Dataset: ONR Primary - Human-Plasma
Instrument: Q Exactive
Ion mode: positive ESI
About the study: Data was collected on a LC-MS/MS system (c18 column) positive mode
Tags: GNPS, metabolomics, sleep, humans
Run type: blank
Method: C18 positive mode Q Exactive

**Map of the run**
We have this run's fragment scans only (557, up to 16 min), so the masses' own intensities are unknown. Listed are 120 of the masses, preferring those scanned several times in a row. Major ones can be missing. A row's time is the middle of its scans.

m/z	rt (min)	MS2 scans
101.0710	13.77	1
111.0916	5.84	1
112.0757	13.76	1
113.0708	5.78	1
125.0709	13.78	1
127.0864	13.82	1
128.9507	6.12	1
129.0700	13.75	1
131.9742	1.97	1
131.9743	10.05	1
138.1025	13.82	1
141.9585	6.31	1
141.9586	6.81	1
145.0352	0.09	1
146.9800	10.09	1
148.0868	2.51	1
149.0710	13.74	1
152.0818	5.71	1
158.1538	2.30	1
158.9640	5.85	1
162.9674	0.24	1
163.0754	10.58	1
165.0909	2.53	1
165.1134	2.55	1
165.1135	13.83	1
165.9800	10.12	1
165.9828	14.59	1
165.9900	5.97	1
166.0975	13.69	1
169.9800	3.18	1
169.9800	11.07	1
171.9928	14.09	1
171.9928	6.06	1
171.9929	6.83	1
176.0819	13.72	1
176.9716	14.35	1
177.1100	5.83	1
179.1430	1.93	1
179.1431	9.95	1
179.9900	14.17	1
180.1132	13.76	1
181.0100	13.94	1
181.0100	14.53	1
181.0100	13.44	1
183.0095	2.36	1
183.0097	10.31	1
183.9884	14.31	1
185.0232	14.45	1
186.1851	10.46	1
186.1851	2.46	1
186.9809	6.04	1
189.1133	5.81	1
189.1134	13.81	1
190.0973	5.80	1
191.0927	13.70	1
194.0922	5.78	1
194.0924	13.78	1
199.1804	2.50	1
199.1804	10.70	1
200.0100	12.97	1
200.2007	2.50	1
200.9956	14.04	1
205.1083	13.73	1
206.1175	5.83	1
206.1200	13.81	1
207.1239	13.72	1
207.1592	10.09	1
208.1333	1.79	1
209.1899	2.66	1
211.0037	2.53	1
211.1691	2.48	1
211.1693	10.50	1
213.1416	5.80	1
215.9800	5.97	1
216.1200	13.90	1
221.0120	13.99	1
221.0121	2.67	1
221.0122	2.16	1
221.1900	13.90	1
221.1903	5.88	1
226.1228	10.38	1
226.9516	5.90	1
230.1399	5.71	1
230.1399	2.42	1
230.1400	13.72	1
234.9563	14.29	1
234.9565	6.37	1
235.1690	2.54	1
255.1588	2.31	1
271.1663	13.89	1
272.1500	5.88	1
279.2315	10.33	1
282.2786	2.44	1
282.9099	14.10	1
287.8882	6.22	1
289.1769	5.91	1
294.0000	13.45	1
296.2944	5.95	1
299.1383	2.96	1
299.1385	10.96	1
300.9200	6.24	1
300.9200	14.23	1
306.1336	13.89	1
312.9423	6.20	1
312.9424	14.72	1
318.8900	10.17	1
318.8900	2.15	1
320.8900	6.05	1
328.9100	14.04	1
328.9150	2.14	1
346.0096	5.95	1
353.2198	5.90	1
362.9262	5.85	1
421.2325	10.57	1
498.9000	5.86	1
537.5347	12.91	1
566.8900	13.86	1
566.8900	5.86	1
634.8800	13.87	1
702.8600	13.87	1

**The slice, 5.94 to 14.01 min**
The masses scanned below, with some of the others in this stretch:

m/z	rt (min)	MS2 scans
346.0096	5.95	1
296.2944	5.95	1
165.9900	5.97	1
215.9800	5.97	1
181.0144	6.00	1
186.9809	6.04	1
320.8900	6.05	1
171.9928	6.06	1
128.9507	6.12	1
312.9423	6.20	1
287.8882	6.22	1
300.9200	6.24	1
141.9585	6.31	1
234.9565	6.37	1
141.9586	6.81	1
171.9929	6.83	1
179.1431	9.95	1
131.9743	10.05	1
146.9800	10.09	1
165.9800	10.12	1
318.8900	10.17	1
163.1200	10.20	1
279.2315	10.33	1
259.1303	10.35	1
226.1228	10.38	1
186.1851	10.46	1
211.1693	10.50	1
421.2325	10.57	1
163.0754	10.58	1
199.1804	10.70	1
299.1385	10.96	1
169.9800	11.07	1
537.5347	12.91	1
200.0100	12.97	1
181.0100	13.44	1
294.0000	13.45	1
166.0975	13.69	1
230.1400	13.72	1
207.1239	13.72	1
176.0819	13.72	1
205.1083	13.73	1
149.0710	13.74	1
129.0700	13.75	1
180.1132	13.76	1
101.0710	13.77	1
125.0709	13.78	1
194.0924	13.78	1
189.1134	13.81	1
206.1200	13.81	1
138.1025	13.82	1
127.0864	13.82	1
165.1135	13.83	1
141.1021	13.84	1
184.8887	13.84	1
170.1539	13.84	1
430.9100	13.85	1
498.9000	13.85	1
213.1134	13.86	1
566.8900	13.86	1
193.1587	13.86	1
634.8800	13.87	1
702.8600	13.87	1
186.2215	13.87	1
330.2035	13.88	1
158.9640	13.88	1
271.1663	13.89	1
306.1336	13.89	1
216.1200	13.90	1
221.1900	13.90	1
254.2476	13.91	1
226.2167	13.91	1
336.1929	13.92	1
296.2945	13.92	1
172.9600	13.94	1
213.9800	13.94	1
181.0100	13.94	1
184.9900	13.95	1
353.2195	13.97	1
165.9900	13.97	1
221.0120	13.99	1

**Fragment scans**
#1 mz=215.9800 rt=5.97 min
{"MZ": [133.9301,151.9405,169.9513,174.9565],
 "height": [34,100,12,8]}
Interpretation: Likely inorganic or metal-containing ion. (p = 0.80)

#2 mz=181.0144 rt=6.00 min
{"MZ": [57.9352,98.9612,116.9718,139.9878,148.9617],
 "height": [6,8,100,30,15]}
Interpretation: Likely inorganic or metal-containing ion. (p = 0.80)

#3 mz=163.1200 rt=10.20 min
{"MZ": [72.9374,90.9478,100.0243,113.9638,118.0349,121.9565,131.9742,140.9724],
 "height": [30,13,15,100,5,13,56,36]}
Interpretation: Likely inorganic or metal-containing ion. (p = 0.80)

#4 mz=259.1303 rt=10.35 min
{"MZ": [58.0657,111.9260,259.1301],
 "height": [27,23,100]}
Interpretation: Best ion formula, uncertain: C14H20NaO3+. This ion alone may not settle the call.

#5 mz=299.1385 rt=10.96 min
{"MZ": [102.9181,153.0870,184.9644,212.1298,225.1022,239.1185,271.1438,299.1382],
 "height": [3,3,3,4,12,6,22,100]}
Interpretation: Precursor loses CO to 271.1438, C2H4O2 to 239.1185. Ranked ion formulas (unconfirmed): C17H19N2O3+ 0.86. Top candidate: [M+H]+ of C17H18N2O3.

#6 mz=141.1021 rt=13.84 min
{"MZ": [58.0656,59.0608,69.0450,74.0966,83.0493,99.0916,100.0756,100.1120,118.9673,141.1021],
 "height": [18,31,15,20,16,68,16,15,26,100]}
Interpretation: Precursor loses C2H2O to 99.0916. Ion C7H13N2O+, likely [M+H]+ of C7H12N2O; structure open. (p = 0.90)

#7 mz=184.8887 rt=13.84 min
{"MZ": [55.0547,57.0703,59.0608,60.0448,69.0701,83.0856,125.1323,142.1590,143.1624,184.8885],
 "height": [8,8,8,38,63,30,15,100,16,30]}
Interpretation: No annotation.

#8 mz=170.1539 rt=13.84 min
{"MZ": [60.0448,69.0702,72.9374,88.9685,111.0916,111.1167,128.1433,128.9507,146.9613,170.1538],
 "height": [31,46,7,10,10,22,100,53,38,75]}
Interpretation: Precursor loses C2H2O to 128.1433. Best ion formula, uncertain: C10H20NO+. This scan alone may not settle the call. (p = 0.69)

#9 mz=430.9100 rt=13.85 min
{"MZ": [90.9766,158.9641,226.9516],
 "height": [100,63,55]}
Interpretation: Likely salt cluster ion. (p = 0.80)

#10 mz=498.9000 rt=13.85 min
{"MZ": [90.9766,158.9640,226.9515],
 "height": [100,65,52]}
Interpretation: Likely salt cluster ion. (p = 0.96)

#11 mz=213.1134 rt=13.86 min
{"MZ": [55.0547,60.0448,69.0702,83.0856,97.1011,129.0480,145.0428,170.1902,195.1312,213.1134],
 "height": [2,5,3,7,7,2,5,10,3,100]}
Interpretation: Best ion formula, uncertain: C12H13N4+. This ion alone may not settle the call.

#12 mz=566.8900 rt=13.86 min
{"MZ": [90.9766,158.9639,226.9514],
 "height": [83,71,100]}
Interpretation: Likely salt cluster ion. (p = 0.80)

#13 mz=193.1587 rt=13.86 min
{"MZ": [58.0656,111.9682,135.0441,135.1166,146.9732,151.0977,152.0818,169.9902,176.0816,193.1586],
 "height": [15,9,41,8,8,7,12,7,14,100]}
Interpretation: Best ion formula, uncertain: C13H21O+. This spectrum alone may not be enough to confirm it.

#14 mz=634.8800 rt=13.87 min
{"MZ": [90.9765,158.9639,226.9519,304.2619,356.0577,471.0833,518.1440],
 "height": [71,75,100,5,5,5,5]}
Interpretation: Likely salt cluster ion. (p = 0.80)

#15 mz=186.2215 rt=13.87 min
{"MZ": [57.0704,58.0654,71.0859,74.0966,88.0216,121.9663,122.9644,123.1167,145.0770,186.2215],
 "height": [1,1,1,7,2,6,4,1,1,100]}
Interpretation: Best ion formula, uncertain: C12H28N+.

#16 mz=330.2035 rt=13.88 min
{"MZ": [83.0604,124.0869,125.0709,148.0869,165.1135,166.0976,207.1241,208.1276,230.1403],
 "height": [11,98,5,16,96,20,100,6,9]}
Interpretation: Best ion formula, uncertain: C16H24N7O+. This ion alone may not settle the call. (p = 0.75)

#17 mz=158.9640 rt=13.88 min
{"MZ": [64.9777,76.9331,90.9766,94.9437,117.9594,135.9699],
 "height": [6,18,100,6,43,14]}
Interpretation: Likely salt cluster ion. (p = 0.80)

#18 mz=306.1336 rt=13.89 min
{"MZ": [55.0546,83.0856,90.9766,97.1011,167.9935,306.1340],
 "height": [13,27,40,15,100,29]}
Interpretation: Assigned product ions: 167.9935 C7H6NS2+, 97.1011 C7H13+, 83.0856 C6H11+, 55.0546 C4H7+. Best ion formula, uncertain: C17H24NS2+. (p = 0.51)

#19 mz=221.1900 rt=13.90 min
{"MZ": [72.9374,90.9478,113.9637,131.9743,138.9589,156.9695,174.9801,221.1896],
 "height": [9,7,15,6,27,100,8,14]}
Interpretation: Likely inorganic or metal-containing ion. (p = 0.80)

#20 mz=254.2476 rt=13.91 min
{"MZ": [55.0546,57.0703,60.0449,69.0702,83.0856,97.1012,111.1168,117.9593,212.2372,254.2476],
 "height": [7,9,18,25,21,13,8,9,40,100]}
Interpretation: Precursor loses C2H2O to 212.2372. Ion C16H32NO+, likely [M+H]+ of C16H31NO; structure open. (p = 0.80)

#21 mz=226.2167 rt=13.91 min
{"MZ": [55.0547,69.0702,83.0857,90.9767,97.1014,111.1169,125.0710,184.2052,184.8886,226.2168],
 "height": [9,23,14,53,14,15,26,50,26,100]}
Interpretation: Precursor loses C2H2O to 184.2052. Best ion formula, uncertain: C14H28NO+. This spectrum alone may not be enough to confirm it.

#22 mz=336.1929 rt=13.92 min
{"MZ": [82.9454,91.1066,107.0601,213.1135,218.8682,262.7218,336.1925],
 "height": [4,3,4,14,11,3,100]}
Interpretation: Best ion formula, uncertain: C18H22N7+.

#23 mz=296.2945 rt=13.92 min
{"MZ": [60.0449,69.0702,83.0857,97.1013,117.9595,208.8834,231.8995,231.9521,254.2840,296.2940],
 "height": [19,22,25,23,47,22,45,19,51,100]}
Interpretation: Precursor loses C2H2O to 254.2840. Best ion formula, uncertain: C19H38NO+. This spectrum alone may not be enough to confirm it.

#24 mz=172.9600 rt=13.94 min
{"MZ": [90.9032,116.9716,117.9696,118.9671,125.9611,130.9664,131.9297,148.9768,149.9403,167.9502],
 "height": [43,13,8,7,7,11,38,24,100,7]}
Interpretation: Likely inorganic or metal-containing ion. (p = 0.80)

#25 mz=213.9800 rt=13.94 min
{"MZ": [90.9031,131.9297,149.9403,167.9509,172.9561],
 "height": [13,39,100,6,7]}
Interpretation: Likely inorganic or metal-containing ion. (p = 0.80)

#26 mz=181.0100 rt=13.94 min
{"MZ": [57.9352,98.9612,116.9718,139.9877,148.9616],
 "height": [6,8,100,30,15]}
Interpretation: Likely inorganic or metal-containing ion. (p = 0.80)

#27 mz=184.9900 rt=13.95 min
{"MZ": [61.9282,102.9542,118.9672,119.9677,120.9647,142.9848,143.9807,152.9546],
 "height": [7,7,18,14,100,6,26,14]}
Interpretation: Likely inorganic or metal-containing ion. (p = 0.80)

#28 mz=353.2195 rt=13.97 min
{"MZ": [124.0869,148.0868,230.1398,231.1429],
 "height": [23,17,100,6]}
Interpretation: No annotation.

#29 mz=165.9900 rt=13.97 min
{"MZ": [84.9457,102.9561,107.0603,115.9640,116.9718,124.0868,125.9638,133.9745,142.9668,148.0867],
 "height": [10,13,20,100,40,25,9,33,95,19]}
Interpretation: Likely inorganic or metal-containing ion. (p = 0.80)

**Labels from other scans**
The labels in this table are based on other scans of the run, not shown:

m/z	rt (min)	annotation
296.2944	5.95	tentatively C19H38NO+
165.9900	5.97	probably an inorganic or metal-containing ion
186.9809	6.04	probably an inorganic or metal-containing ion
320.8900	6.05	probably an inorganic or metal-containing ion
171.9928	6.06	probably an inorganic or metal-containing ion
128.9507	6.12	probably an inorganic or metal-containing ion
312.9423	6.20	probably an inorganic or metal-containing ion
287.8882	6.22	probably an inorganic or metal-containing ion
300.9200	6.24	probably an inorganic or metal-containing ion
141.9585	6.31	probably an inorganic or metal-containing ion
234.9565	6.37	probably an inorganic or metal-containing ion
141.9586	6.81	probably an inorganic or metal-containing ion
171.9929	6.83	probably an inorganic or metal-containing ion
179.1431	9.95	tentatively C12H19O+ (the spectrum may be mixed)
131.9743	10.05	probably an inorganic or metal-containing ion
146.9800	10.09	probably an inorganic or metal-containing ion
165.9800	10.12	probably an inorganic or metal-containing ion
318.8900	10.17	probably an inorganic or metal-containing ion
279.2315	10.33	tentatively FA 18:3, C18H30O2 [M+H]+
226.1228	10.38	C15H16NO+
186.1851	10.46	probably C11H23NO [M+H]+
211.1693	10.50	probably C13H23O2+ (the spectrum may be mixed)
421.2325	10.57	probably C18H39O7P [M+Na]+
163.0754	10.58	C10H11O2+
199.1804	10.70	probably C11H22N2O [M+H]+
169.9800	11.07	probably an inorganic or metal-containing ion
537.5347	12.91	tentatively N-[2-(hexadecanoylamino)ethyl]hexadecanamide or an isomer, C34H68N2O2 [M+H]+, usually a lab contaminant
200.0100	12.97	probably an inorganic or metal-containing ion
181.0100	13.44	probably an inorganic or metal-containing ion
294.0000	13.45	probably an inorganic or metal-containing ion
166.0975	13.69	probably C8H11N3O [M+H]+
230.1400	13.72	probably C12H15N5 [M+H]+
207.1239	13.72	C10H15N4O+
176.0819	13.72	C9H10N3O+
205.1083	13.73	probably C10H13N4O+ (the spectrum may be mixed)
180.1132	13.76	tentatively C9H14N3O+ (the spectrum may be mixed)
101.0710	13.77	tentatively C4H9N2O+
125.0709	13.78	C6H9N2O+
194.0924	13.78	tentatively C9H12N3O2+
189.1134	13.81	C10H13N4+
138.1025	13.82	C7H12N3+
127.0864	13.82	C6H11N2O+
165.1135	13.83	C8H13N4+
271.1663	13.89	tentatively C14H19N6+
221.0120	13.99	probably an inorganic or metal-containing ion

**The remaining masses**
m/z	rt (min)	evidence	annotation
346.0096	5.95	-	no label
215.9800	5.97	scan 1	probably an inorganic or metal-containing ion
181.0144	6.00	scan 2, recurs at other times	probably an inorganic or metal-containing ion (perhaps background, or a peak's tail)
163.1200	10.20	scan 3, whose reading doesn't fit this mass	no label
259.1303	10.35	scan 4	tentatively C14H20NaO3+
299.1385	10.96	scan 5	no label
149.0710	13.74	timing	probably [M+H-NH3]+ of the molecule that gives 166.0975 (C8H11N3O)
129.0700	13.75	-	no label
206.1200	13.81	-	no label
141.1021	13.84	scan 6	probably C7H12N2O [M+H]+
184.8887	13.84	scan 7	no label
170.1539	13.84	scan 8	tentatively C10H20NO+
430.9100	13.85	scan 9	probably a salt cluster ion
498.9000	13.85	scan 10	probably a salt cluster ion
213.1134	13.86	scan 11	tentatively C12H13N4+
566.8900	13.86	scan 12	probably a salt cluster ion
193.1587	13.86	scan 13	tentatively C13H21O+
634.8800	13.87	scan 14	probably a salt cluster ion
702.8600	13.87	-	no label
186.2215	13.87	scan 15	tentatively C12H28N+
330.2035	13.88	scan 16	tentatively C16H24N7O+
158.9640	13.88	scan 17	probably a salt cluster ion
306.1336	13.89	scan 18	tentatively C17H24NS2+
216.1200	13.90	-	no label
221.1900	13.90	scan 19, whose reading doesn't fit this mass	no label
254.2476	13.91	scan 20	probably C16H31NO [M+H]+
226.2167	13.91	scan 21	tentatively C14H28NO+
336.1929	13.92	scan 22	tentatively C18H22N7+
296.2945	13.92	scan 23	tentatively C19H38NO+
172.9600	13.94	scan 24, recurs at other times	probably an inorganic or metal-containing ion (perhaps background, or a peak's tail)
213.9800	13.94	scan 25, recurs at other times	probably an inorganic or metal-containing ion (perhaps background, or a peak's tail)
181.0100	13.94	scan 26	probably an inorganic or metal-containing ion
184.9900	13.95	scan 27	probably an inorganic or metal-containing ion
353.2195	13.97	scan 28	no label
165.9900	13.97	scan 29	probably an inorganic or metal-containing ion

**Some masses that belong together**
- At 13.69 min, 2 masses probably come from one molecule, C8H11N3O: 166.0975 [M+H]+ and 149.0710 [M+H-NH3]+.